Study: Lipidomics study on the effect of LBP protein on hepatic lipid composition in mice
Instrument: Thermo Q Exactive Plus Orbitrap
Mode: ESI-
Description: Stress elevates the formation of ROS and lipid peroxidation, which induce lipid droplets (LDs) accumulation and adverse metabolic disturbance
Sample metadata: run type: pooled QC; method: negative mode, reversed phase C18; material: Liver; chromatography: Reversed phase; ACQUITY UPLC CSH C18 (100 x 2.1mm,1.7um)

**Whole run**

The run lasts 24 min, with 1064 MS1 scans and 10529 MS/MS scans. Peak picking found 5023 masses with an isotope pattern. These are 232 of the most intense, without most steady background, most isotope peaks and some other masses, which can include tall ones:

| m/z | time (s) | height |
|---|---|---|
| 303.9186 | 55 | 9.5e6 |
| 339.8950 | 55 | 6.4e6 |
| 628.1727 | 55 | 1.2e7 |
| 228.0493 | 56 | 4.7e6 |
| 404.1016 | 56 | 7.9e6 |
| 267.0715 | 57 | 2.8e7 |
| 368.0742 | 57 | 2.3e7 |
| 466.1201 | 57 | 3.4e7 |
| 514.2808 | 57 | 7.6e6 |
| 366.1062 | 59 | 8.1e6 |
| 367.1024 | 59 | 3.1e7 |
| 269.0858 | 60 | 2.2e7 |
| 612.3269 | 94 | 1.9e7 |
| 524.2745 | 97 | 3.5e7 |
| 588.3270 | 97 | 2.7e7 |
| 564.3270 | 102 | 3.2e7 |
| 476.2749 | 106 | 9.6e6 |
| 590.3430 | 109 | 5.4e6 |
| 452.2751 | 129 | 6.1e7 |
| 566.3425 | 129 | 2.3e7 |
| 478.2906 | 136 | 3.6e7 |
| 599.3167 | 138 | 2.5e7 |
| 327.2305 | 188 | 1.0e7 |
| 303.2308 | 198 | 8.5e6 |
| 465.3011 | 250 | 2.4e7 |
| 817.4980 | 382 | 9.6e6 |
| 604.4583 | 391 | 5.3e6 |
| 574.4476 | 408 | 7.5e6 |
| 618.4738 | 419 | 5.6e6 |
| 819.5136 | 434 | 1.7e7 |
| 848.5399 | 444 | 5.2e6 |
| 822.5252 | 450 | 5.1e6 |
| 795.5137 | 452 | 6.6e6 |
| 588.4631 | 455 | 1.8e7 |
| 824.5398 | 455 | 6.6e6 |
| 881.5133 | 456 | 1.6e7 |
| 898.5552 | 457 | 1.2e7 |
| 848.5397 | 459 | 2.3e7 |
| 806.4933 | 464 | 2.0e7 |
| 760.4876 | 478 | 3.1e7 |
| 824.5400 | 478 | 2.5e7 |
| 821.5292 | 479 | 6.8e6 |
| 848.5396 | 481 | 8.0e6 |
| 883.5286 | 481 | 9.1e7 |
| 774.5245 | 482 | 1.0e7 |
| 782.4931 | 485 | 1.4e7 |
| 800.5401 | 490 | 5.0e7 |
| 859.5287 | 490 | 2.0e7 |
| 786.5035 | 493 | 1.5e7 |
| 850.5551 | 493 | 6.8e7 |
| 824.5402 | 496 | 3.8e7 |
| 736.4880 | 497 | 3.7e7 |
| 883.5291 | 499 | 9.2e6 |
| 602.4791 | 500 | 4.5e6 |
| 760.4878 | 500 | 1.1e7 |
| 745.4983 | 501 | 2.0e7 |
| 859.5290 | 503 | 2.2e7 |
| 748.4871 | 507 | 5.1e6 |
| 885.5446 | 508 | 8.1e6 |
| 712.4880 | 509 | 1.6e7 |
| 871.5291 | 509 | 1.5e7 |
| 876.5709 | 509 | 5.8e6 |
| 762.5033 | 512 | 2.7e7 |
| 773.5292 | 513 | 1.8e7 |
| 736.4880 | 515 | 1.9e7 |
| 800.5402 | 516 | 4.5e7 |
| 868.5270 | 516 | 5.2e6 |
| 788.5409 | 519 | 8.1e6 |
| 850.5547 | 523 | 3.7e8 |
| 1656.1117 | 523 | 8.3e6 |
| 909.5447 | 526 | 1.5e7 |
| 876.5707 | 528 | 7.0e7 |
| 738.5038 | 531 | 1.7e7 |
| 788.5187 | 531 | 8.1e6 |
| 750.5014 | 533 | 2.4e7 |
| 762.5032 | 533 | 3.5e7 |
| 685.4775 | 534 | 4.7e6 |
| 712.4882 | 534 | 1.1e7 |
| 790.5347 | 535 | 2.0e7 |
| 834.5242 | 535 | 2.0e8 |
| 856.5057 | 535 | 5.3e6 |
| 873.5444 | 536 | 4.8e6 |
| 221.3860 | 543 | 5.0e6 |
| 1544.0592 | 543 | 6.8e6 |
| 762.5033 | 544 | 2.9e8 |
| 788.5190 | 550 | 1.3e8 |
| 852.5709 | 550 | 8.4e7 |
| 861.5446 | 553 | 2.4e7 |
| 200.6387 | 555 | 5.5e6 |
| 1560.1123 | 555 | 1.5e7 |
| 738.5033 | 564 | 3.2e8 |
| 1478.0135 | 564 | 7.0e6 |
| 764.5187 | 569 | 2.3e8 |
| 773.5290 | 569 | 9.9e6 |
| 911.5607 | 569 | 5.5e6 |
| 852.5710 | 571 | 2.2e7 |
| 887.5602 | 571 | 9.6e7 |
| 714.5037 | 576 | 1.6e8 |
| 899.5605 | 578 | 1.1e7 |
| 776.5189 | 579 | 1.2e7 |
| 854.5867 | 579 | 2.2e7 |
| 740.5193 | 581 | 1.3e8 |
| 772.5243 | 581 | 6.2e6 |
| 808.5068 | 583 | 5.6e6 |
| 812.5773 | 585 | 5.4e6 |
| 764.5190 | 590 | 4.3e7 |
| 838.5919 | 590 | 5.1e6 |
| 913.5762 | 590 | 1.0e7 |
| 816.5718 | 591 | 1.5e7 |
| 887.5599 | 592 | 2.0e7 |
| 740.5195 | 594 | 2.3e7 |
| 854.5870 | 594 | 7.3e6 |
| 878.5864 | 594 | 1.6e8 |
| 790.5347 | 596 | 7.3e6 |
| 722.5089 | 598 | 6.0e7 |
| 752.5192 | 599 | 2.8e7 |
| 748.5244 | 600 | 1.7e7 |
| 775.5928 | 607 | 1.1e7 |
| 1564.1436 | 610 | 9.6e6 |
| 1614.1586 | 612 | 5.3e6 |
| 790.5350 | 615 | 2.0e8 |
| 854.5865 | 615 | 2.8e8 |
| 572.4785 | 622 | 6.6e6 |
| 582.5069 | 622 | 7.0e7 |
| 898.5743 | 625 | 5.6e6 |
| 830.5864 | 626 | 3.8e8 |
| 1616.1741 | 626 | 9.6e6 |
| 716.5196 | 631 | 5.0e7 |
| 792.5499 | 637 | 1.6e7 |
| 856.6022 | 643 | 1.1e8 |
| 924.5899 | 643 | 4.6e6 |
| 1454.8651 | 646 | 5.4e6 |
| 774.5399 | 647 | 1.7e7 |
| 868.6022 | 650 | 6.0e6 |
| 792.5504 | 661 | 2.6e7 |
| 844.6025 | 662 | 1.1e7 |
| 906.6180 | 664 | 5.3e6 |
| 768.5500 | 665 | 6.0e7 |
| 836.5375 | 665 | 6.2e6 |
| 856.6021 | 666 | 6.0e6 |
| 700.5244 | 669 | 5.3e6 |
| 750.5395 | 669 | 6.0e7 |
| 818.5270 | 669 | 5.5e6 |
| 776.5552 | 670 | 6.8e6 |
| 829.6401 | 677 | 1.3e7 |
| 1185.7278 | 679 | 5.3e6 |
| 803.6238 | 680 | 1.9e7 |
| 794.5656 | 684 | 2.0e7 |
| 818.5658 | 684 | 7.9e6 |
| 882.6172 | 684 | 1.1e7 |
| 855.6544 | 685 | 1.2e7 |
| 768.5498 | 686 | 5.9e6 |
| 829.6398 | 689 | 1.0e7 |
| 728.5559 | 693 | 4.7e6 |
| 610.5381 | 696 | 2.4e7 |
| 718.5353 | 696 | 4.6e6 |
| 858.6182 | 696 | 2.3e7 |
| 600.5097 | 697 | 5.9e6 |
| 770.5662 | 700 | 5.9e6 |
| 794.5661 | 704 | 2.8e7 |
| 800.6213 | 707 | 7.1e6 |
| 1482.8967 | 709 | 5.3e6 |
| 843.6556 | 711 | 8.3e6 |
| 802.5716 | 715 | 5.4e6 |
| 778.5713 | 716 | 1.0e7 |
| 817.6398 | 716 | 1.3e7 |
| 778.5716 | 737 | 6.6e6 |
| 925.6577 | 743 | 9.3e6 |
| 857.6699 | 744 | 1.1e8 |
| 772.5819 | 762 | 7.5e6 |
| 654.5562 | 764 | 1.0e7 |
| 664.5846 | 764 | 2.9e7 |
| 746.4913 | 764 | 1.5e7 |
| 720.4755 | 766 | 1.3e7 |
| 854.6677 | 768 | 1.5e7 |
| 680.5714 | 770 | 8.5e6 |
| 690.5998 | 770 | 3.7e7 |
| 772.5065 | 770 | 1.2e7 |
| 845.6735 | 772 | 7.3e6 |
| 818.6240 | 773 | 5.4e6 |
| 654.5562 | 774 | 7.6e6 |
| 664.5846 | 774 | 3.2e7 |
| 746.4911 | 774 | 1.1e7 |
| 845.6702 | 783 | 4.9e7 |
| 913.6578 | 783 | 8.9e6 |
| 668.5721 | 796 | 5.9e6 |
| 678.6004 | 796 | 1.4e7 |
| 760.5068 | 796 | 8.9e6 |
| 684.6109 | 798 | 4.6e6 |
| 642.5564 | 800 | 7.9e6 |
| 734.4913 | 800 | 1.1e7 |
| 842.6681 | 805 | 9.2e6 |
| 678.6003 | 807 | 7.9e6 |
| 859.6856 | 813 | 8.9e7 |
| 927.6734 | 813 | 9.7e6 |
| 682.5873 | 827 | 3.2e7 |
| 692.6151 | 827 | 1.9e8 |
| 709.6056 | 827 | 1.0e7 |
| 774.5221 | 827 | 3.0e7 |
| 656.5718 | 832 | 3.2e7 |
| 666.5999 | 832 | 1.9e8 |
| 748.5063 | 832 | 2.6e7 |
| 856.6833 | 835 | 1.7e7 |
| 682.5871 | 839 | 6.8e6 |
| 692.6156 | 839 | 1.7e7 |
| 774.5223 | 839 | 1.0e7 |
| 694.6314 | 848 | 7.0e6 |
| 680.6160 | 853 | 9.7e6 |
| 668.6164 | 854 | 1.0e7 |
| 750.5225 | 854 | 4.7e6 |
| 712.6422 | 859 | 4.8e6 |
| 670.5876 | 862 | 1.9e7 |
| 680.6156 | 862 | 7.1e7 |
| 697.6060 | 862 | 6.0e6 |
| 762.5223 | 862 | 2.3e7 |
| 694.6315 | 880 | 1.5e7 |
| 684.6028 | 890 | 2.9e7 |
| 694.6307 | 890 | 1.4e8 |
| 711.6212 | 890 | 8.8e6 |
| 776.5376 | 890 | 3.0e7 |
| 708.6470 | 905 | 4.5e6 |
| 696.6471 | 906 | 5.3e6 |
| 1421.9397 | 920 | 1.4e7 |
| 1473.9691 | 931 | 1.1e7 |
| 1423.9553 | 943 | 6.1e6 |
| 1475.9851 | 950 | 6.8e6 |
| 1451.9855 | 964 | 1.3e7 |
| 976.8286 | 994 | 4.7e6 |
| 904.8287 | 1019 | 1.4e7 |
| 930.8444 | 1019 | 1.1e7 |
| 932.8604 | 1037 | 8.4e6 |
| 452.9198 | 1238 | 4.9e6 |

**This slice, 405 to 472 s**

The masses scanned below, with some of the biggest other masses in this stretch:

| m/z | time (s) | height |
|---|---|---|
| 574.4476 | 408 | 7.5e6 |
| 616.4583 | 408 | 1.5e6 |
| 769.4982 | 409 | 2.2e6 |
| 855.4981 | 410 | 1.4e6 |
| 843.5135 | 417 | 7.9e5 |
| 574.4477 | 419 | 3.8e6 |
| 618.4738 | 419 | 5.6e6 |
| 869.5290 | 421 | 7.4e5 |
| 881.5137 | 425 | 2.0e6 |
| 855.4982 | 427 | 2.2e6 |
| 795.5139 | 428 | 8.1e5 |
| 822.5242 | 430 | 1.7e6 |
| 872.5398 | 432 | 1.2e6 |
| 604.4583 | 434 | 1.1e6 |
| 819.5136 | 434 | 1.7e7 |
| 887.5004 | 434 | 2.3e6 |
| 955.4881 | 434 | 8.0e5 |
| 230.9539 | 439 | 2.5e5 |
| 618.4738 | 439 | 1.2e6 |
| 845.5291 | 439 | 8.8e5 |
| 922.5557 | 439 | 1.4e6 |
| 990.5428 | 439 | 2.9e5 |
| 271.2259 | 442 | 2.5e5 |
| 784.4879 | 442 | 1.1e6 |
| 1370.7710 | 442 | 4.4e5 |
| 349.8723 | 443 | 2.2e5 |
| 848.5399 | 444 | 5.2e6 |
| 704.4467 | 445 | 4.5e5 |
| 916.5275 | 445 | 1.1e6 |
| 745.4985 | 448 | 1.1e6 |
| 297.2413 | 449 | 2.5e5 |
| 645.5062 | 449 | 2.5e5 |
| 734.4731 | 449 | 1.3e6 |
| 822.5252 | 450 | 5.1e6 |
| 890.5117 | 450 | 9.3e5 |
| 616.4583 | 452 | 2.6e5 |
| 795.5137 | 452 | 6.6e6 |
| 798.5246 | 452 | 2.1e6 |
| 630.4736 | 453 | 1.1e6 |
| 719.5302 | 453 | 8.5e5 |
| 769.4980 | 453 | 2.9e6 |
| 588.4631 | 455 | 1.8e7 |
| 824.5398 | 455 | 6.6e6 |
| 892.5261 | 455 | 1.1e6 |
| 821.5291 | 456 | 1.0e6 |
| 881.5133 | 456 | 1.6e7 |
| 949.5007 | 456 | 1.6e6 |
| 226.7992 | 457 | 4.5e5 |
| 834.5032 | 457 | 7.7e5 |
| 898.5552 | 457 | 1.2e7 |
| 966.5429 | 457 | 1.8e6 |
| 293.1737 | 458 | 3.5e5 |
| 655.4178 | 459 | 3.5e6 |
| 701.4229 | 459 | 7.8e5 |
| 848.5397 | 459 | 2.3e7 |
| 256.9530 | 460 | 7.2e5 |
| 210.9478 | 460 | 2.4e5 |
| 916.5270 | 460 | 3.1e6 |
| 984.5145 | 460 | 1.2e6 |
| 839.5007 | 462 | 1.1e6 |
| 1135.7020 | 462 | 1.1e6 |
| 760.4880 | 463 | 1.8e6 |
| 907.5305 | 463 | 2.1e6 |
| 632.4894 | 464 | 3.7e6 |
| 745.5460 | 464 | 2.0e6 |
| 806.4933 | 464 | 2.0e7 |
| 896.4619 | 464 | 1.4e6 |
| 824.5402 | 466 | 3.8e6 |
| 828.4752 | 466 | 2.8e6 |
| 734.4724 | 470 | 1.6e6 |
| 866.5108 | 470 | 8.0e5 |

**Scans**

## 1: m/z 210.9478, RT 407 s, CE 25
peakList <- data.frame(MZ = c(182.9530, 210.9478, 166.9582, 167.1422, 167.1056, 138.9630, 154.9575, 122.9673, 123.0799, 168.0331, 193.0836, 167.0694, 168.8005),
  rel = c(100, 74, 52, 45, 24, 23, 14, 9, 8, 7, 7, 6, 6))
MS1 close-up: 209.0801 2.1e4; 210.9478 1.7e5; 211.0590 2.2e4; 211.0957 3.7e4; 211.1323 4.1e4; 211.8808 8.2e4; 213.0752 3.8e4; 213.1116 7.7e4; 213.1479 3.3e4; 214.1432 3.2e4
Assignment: Likely inorganic or metal-containing ion.

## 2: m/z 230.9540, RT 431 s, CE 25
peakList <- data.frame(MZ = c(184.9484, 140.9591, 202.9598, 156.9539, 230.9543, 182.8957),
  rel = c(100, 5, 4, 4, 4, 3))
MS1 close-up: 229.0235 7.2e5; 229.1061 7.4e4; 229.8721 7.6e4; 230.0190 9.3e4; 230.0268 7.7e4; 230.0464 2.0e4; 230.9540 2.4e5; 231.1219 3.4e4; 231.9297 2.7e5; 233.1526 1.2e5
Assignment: Likely inorganic or metal-containing ion.

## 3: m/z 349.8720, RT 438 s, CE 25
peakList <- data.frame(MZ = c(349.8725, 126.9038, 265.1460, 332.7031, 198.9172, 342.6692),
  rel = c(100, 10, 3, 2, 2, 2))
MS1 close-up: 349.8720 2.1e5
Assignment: Likely inorganic or metal-containing ion.

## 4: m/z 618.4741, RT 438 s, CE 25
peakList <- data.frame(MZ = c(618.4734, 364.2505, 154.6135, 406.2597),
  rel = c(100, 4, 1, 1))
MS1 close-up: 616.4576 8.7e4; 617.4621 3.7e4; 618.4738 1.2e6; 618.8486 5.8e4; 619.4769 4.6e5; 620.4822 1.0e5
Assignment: Likely formula C34H69NO6S ([M-H]-, ion C34H68NO6S-). Class: Fatty Acyls. A better scan would help confirm this.
Peaks:
  364.2505 C18H38NO4S-
  406.2597 C20H40NO5S-
  618.4734 C34H68NO6S- (precursor)
Candidates for C34H69NO6S [M-H]-, with the chance of each:
  35% Sulfobacin A, CC(C)CCCCCCCCCCCC(O)CC(=O)NC(CS(=O)(=O)O)C(O)CCCCCCCCCCCC(C)C
  65% not listed

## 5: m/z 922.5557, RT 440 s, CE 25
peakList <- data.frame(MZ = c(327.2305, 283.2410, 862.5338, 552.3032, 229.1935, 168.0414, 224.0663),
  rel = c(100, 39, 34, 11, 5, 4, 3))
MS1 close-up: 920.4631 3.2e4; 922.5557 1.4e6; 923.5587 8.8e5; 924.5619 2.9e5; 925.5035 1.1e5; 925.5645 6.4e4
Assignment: [M+HCOO]- of PC 22:6_22:6, C52H80NO8P (rule-based lipid annotation).
Peaks:
  168.0414 C4H11NO4P-
  229.1935 C17H25-
  283.2410 C21H31-
  327.2305 C22H31O2-
  862.5338 C51H77NO8P- (C2H4O2 lost)

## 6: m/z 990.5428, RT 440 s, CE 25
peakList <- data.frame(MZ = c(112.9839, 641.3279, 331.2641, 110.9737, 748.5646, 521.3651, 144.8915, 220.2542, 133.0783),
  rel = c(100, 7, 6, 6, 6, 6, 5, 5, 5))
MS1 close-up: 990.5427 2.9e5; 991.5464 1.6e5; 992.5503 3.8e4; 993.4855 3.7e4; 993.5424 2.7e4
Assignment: Comes out with scan 5, and the two masses fit one molecule, C52H80NO8P, as [M+HCOO]- there and [M+HCOO+HCOONa]- here. The ion is then C54H82NNaO12P-.
Peaks:
  112.9839 C2H2NaO4-

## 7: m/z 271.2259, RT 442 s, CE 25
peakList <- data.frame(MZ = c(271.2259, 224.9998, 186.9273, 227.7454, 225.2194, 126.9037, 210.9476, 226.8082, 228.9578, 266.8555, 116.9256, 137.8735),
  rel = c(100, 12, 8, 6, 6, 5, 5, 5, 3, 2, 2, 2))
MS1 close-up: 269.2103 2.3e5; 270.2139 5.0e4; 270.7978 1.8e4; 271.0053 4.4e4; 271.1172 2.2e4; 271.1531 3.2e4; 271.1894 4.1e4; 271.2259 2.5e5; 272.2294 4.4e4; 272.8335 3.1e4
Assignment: Ion formula probably C16H31O3-.

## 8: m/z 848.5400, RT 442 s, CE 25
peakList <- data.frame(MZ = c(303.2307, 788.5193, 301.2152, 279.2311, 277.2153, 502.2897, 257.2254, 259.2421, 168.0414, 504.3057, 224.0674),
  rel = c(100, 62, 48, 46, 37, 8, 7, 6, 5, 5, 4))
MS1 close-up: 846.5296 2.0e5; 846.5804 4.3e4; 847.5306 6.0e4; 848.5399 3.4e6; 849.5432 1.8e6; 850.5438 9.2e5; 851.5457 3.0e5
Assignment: Level 3: PC 38:7 | C46H78NO8P | [M+HCOO]-.
Peaks:
  168.0414 C4H11NO4P-
  257.2254 C19H29-
  259.2421 C19H31-
  277.2153 C18H29O2-
  279.2311 C18H31O2-
  301.2152 C20H29O2-
  303.2307 C20H31O2-
  502.2897 C25H45NO7P-
  504.3057 C25H47NO7P-
  788.5193 C45H75NO8P- (C2H4O2 lost)

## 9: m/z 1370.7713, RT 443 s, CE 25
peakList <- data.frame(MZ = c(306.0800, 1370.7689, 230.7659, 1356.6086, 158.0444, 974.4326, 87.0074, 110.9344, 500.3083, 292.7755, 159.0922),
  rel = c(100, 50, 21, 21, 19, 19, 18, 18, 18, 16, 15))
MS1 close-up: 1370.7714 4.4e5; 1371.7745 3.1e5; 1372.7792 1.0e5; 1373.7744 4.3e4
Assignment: Tentatively CCCCCCCCCCCCCC=CC(O)C(COC1OC(CO)C(OC2OC(CO)C(OC3OC(CO)C(O)C(O)C3NC(C)=O)C(OC3(C(=O)O)CC(O)C(NC(=O)CO)C(C(O)C(O)CO)O3)C2O)C(O)C1O)NC(=O)CCCCCCCCCCCCCCC or a related isomer (C65H117N3O27, [M-H]-). Class: Sphingolipids. A better scan would help confirm this.
Peaks:
  87.0074 C3H3O3-
  158.0444 C6H8NO4-
  159.0922 C10H11N2-
  306.0800 C11H16NO9-
  500.3083 C28H42N3O5-
  974.4326 C37H72N3O26-
  1370.7689 C65H116N3O27- (precursor)
Candidates for C65H117N3O27 [M-H]-, with the chance of each:
  35% CCCCCCCCCCCCCC=CC(O)C(COC1OC(CO)C(OC2OC(CO)C(OC3OC(CO)C(O)C(O)C3NC(C)=O)C(OC3(C(=O)O)CC(O)C(NC(=O)CO)C(C(O)C(O)CO)O3)C2O)C(O)C1O)NC(=O)CCCCCCCCCCCCCCC
  65% not listed

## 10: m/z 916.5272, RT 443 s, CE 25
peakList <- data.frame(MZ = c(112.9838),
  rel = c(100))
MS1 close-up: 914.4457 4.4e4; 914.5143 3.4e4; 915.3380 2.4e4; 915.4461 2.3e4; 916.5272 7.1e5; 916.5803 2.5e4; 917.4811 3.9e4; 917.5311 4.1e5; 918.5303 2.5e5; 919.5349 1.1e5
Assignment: Appears at about the same time as scan 8, and together they fit one molecule, C46H78NO8P, as [M+HCOO]- there and [M+HCOO+HCOONa]- here. That would make the ion C48H80NNaO12P-.
Peaks:
  112.9838 C2H2NaO4-

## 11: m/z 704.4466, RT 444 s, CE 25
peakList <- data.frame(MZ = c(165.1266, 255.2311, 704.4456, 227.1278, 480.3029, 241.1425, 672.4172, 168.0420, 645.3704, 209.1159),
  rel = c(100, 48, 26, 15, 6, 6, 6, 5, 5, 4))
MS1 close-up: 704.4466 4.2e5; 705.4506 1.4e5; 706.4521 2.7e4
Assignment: Likely the lipid PC 28:2;O2 (C36H68NO10P, [M-H]-).
Peaks:
  165.1266 C11H17O-
  168.0420 C4H11NO4P-
  209.1159 C12H17O3-
  227.1278 C12H19O4-
  241.1425 C13H21O4-
  255.2311 C16H31O2-
  645.3704 C33H58O10P- (C3H9N lost)
  704.4456 C36H67NO10P- (precursor)

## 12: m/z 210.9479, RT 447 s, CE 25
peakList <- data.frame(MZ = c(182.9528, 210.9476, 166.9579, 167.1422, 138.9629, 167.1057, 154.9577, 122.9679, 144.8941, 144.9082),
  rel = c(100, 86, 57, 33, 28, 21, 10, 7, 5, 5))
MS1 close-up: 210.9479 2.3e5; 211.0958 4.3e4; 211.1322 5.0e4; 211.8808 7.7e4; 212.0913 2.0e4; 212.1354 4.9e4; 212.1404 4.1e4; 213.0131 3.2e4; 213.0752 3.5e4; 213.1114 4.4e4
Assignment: Likely inorganic or metal-containing ion.

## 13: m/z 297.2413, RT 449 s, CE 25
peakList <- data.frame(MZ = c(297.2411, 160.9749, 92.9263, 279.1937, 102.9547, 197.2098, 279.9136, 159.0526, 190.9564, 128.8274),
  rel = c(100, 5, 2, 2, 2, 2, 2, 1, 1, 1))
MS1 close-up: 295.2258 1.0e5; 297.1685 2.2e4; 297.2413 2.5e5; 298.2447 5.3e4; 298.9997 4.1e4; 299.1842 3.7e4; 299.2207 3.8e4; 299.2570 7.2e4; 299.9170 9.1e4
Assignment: Ion formula probably C18H33O3-. A better scan would help confirm this.

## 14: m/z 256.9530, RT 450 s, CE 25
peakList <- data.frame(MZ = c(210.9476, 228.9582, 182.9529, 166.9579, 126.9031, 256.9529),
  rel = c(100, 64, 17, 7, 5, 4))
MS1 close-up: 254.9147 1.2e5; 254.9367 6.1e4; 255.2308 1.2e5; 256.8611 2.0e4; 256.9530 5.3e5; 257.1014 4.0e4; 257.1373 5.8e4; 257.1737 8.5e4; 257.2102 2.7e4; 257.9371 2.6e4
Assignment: Likely inorganic or metal-containing ion.

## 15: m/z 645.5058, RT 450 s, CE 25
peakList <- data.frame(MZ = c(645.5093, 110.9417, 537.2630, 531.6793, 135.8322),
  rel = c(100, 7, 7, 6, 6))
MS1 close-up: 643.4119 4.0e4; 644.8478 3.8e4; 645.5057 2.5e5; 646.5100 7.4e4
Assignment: Likely inorganic or metal-containing ion.

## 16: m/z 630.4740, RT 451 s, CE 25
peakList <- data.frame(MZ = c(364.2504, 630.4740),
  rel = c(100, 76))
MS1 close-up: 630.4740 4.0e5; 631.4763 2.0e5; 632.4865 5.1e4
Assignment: Ranked ion formulas (unconfirmed): C35H68NO6S-, score 0.36.

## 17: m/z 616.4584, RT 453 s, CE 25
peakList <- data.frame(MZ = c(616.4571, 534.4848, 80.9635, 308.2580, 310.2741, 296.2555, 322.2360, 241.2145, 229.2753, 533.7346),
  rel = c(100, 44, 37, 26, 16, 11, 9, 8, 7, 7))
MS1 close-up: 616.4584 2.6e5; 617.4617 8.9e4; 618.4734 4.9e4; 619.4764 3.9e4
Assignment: Tentatively CCCCCCCCCCCCC=CC(O)C(CS(=O)(=O)O)NC(=O)C(O)CCCCCCCCCCCCCCC or a related isomer (C34H67NO6S, [M-H]-). Class: Fatty Acyls.
Peaks:
  241.2145 C15H29O2-
  308.2580 C19H34NO2-
  322.2360 C19H32NO3-
  534.4848 C34H64NO3- (H2O3S lost)
  616.4571 C34H66NO6S- (precursor)
Candidates for C34H67NO6S [M-H]-, with the chance of each:
  10% CCCCCCCCCCCCC=CC(O)C(CS(=O)(=O)O)NC(=O)C(O)CCCCCCCCCCCCCCC
  8% Flavocristamide A, CC(C)CCCCCCCCCC=CC(O)C(CS(=O)(=O)O)NC(=O)CC(O)CCCCCCCCCCCC(C)C
  4% CCCCCCCCCCCCCC=CC(O)C(CS(=O)(=O)O)NC(=O)C(O)CCCCCCCCCCCCCC
  3% CCCCCCCCCCCCCC=CC(O)C(CS(=O)(=O)O)NC(=O)C(O)CCCCCCCCCCCC(C)C (in silico)
  75% not listed

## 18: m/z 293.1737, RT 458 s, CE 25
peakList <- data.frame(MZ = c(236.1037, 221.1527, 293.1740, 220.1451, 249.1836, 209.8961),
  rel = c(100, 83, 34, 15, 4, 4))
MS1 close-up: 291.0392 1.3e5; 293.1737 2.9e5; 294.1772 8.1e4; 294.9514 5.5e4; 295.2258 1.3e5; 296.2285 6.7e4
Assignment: Likely formula C17H26O4 ([M-H]-, ion C17H25O4-).
Peaks:
  220.1451 C14H20O2-•
  221.1527 C14H21O2- (C3H4O2 lost)
  236.1037 C13H16O4-•
  249.1836 C16H25O2- (CO2 lost)
  293.1740 C17H25O4- (precursor)
Candidates for C17H26O4 [M-H]-, with the chance of each:
  37% CC(C)(C)C1=CC(O)(CCC(=O)O)C=C(C(C)(C)C)C1=O
  4% CCOC(=O)C1=CC(O)(C(C)(C)C)C(=O)C(C(C)(C)C)=C1
  4% (3,5-ditert-butyl-4-hydroxyphenyl) 3-hydroxypropanoate, CC(C)(C)c1cc(OC(=O)CCO)cc(C(C)(C)C)c1O
  55% not listed

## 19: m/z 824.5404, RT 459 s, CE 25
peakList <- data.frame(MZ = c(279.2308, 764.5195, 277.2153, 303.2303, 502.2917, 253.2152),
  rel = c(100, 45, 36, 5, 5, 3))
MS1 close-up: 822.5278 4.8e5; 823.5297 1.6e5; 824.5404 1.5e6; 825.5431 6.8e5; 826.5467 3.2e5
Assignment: PC 18:2_18:3, C44H78NO8P, [M+HCOO]-; phosphatidylcholine by its class-specific fragments. Chain lengths come from the fragments; sn-positions and double-bond positions are open.
Peaks:
  277.2153 C18H29O2-
  279.2308 C18H31O2-
  303.2303 C20H31O2-
  764.5195 C43H75NO8P- (C2H4O2 lost)

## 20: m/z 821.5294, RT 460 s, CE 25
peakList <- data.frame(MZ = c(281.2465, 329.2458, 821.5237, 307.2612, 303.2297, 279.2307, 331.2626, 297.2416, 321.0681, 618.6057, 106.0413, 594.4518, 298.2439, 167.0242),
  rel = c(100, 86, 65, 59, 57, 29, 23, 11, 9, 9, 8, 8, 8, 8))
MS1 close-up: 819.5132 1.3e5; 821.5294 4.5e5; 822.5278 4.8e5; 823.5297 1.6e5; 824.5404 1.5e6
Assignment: Likely formula C46H79O10P ([M-H]-, ion C46H78O10P-). Class: Glycerophospholipids.
Peaks:
  279.2307 C18H31O2-
  281.2465 C18H33O2-
  297.2416 C18H33O3-
  303.2297 C20H31O2-
  307.2612 C20H35O2-
  329.2458 C22H33O2-
  331.2626 C22H35O2-
  821.5237 C46H78O10P- (precursor)

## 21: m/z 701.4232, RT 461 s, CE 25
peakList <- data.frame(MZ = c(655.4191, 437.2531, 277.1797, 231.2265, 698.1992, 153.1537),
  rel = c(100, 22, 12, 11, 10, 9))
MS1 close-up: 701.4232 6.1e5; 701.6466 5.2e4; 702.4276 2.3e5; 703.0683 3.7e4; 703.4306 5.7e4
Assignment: The ion is C40H61O10-.

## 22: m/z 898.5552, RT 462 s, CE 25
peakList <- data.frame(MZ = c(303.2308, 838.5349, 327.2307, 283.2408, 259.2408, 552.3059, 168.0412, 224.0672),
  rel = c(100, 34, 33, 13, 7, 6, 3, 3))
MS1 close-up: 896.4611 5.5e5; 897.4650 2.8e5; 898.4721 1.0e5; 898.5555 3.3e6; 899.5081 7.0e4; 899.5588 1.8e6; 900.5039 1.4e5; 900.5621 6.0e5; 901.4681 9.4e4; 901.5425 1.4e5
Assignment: Lipid: PC 20:4_22:6 (C50H80NO8P, [M+HCOO]-).
Peaks:
  259.2408 C19H31-
  283.2408 C21H31-
  303.2308 C20H31O2-
  327.2307 C22H31O2-
  552.3059 C29H47NO7P-
  838.5349 C49H77NO8P- (C2H4O2 lost)

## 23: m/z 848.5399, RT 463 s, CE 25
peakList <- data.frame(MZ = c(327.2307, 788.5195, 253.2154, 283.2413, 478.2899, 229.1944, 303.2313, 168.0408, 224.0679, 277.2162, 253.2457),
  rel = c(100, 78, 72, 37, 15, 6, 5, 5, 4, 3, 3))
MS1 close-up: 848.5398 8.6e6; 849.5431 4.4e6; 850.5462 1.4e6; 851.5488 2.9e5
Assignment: Lipid: PC 16:1_22:6 (C46H78NO8P, [M+HCOO]-).
Peaks:
  224.0679 C7H15NO5P-
  229.1944 C17H25-
  253.2154 C16H29O2-
  283.2413 C21H31-
  303.2313 C20H31O2-
  327.2307 C22H31O2-
  478.2899 C23H45NO7P-
  788.5195 C45H75NO8P- (C2H4O2 lost)

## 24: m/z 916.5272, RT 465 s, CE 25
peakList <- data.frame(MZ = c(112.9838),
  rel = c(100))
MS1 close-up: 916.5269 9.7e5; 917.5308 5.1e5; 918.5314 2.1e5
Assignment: Elutes with scan 23, and the two masses fit one molecule, C46H78NO8P, as [M+HCOO]- there and [M+HCOO+HCOONa]- here. That would make the ion C48H80NNaO12P-.
Peaks:
  112.9838 C2H2NaO4-

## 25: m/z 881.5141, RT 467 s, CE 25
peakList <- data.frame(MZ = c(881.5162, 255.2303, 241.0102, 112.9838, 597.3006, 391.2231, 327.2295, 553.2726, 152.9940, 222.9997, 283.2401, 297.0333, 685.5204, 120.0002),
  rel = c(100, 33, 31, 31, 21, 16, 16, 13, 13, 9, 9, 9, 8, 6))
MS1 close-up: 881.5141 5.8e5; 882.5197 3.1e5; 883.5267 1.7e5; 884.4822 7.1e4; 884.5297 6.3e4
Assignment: [M-H]- of PI 16:0_22:6, C47H79O13P (rule-based lipid annotation).
Peaks:
  152.9940 C3H6O5P-
  222.9997 C6H8O7P-
  241.0102 C6H10O8P-
  255.2303 C16H31O2-
  283.2401 C21H31-
  327.2295 C22H31O2-
  391.2231 C19H36O6P-
  553.2726 C25H46O11P-
  597.3006 C27H50O12P-
  685.5204 C39H73O9-
  881.5162 C47H78O13P- (precursor)

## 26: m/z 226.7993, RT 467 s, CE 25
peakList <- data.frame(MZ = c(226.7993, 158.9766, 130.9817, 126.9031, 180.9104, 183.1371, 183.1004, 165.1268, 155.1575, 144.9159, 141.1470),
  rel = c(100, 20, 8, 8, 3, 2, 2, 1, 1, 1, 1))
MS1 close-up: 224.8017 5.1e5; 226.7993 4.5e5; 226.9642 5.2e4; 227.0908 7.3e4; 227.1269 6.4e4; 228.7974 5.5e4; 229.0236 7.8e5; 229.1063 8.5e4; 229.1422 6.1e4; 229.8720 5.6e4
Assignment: Likely inorganic or metal-containing ion.

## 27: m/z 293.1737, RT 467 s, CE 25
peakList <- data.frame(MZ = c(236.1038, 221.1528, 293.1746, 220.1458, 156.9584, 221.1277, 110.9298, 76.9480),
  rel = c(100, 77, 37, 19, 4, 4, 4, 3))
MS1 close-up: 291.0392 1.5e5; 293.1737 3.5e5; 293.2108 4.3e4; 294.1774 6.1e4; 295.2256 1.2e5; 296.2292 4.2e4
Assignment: Likely formula C17H26O4 ([M-H]-, ion C17H25O4-).
Peaks:
  220.1458 C14H20O2-•
  221.1528 C14H21O2- (C3H4O2 lost)
  236.1038 C13H16O4-•
  293.1746 C17H25O4- (precursor)
Candidates for C17H26O4 [M-H]-, with the chance of each:
  37% CC(C)(C)C1=CC(O)(CCC(=O)O)C=C(C(C)(C)C)C1=O
  4% CCOC(=O)C1=CC(O)(C(C)(C)C)C(=O)C(C(C)(C)C)=C1
  4% (3,5-ditert-butyl-4-hydroxyphenyl) 3-hydroxypropanoate, CC(C)(C)c1cc(OC(=O)CCO)cc(C(C)(C)C)c1O
  55% not listed

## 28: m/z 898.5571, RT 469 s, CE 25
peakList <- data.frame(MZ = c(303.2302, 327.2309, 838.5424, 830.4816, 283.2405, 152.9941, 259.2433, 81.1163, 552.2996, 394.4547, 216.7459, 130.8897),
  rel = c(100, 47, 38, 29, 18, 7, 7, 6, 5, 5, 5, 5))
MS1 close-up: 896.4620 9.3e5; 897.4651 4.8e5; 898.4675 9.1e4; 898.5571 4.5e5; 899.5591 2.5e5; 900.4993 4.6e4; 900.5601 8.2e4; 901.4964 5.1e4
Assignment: The ion is C51H81NO10P-. Class: Glycerophospholipids.
Peaks:
  152.9941 C3H6O5P-
  283.2405 C21H31-
  303.2302 C20H31O2-
  327.2309 C22H31O2-
  830.4816 C50H71O8P-•

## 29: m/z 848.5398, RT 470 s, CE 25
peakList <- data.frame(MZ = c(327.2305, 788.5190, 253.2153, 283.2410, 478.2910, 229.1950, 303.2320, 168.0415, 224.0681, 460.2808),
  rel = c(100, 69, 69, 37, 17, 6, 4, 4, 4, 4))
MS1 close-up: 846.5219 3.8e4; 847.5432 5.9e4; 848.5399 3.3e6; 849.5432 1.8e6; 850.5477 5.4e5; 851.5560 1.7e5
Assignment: Fragments are those of a phosphatidylcholine. Mass fits PC 16:1_22:6, C46H78NO8P, as [M+HCOO]-.
Peaks:
  168.0415 C4H11NO4P-
  224.0681 C7H15NO5P-
  229.1950 C17H25-
  253.2153 C16H29O2-
  283.2410 C21H31-
  327.2305 C22H31O2-
  478.2910 C23H45NO7P-
  788.5190 C45H75NO8P- (C2H4O2 lost)

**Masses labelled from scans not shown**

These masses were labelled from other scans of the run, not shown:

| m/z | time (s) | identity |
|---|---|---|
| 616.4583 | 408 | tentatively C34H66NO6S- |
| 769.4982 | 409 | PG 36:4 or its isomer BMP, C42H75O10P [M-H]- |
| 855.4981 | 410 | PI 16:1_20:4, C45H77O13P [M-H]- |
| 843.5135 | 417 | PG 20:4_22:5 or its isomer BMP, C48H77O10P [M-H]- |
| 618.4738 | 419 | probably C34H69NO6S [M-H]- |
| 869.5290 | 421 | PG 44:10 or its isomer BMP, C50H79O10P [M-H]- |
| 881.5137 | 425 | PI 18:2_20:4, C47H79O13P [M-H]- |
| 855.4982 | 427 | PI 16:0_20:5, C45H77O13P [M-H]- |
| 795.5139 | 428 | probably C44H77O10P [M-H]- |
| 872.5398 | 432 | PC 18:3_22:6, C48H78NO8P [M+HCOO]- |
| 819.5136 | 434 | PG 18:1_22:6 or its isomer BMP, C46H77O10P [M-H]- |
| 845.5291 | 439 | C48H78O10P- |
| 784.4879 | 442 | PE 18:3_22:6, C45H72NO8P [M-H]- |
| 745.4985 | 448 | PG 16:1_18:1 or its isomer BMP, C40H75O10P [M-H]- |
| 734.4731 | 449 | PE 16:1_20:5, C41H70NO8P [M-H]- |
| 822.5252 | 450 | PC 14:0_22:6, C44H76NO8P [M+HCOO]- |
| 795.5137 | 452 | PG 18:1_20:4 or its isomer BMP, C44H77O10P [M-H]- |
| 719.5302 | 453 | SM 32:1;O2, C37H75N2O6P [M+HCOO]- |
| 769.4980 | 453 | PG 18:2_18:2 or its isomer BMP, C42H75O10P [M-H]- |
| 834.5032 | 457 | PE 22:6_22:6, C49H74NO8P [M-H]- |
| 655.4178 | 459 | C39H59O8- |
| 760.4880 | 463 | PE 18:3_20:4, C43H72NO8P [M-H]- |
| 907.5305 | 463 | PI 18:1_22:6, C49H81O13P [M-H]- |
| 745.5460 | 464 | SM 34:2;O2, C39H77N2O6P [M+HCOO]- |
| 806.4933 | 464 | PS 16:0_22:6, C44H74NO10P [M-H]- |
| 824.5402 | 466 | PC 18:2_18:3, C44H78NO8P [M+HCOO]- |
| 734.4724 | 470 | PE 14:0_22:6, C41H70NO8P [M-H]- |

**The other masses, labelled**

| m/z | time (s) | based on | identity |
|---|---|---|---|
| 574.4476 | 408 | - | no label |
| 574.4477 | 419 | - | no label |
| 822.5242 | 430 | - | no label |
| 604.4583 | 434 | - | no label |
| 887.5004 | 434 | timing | probably [M-H+HCOONa]- of the molecule that gives 819.5136 (PG 18:1_22:6 or its isomer BMP) |
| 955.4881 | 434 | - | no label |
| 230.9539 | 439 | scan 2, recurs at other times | probably an inorganic or metal-containing ion (perhaps background, or a peak's tail) |
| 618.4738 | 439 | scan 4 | probably C34H69NO6S [M-H]- |
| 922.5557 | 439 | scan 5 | PC 22:6_22:6, C52H80NO8P [M+HCOO]- |
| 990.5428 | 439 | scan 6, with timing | probably [M+HCOO+HCOONa]- of the molecule that gives 922.5557 (PC 22:6_22:6) |
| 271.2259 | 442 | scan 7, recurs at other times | tentatively C16H31O3- (perhaps background, or a peak's tail) |
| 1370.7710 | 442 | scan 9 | tentatively CCCCCCCCCCCCCC=CC(O)C(COC1OC(CO)C(OC2OC(CO)C(OC3OC(CO)C(O)C(O)C3NC(C)=O)C(OC3(C(=O)O)CC(O)C(NC(=O)CO)C(C(O)C(O)CO)O3)C2O)C(O)C1O)NC(=O)CCCCCCCCCCCCCCC or an isomer, C65H117N3O27 [M-H]- |
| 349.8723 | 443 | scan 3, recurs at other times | probably an inorganic or metal-containing ion (perhaps background, or a peak's tail) |
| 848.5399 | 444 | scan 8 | PC 38:7, C46H78NO8P [M+HCOO]- |
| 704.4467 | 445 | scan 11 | likely PC 28:2;O2, C36H68NO10P [M-H]- |
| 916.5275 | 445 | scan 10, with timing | probably [M+HCOO+HCOONa]- of the molecule that gives 848.5399 (PC 38:7) |
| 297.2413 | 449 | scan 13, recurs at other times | tentatively C18H33O3- (perhaps background, or a peak's tail) |
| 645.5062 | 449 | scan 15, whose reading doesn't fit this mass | no label |
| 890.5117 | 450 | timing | probably [M+HCOO+HCOONa]- of the molecule that gives 822.5252 (PC 14:0_22:6) |
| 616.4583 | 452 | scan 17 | tentatively CCCCCCCCCCCCC=CC(O)C(CS(=O)(=O)O)NC(=O)C(O)CCCCCCCCCCCCCCC or an isomer, C34H67NO6S [M-H]- |
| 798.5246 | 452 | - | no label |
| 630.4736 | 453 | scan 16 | no label |
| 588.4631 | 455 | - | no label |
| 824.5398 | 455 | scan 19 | PC 18:2_18:3, C44H78NO8P [M+HCOO]- |
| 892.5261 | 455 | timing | probably [M+HCOO+HCOONa]- of the molecule that gives 824.5398 (PC 18:2_18:3) |
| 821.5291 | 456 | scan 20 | probably C46H79O10P [M-H]- |
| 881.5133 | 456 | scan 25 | PI 16:0_22:6, C47H79O13P [M-H]- |
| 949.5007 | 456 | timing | probably [M-H+HCOONa]- of the molecule that gives 881.5133 (PI 16:0_22:6) |
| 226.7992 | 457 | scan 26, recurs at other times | probably an inorganic or metal-containing ion (perhaps background, or a peak's tail) |
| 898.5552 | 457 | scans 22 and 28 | PC 20:4_22:6, C50H80NO8P [M+HCOO]- |
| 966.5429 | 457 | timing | probably [M+HCOO+HCOONa]- of the molecule that gives 898.5552 (PC 20:4_22:6) |
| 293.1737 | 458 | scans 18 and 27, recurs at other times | probably C17H26O4 [M-H]- (perhaps background, or a peak's tail) |
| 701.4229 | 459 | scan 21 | probably C40H61O10- |
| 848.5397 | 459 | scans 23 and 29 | PC 16:1_22:6, C46H78NO8P [M+HCOO]- |
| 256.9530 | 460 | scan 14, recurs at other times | probably an inorganic or metal-containing ion (perhaps background, or a peak's tail) |
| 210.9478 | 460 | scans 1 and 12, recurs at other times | probably an inorganic or metal-containing ion (perhaps background, or a peak's tail) |
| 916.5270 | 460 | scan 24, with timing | probably [M+HCOO+HCOONa]- of the molecule that gives 848.5397 (PC 16:1_22:6) |
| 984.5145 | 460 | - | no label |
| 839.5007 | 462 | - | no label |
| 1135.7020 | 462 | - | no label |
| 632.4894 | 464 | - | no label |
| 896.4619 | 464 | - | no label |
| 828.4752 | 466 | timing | probably [M+Na-2H]- of the molecule that gives 806.4933 (PS 16:0_22:6) |
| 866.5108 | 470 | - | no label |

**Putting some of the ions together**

- At 434 s, 2 masses probably come from one molecule, PG 18:1_22:6 or its isomer BMP (C46H77O10P): 819.5136 [M-H]- and 887.5004 [M-H+HCOONa]-.
- At 439 s, 2 masses probably come from one molecule, PC 22:6_22:6 (C52H80NO8P): 922.5557 [M+HCOO]- and 990.5428 [M+HCOO+HCOONa]-.
- At 444 s, 2 masses probably come from one molecule, PC 38:7 (C46H78NO8P): 848.5399 [M+HCOO]- and 916.5275 [M+HCOO+HCOONa]-.
- At 450 s, 2 masses probably come from one molecule, PC 14:0_22:6 (C44H76NO8P): 822.5252 [M+HCOO]- and 890.5117 [M+HCOO+HCOONa]-.
- At 455 s, 2 masses probably come from one molecule, PC 18:2_18:3 (C44H78NO8P): 824.5398 [M+HCOO]- and 892.5261 [M+HCOO+HCOONa]-.
- At 456 s, 2 masses probably come from one molecule, PI 16:0_22:6 (C47H79O13P): 881.5133 [M-H]- and 949.5007 [M-H+HCOONa]-.
- At 457 s, 2 masses probably come from one molecule, PC 20:4_22:6 (C50H80NO8P): 898.5552 [M+HCOO]- and 966.5429 [M+HCOO+HCOONa]-.
- At 459 s, 2 masses probably come from one molecule, PC 16:1_22:6 (C46H78NO8P): 848.5397 [M+HCOO]- and 916.5270 [M+HCOO+HCOONa]-.
- At 464 s, 2 masses probably come from one molecule, PS 16:0_22:6 (C44H74NO10P): 806.4933 [M-H]- and 828.4752 [M+Na-2H]-.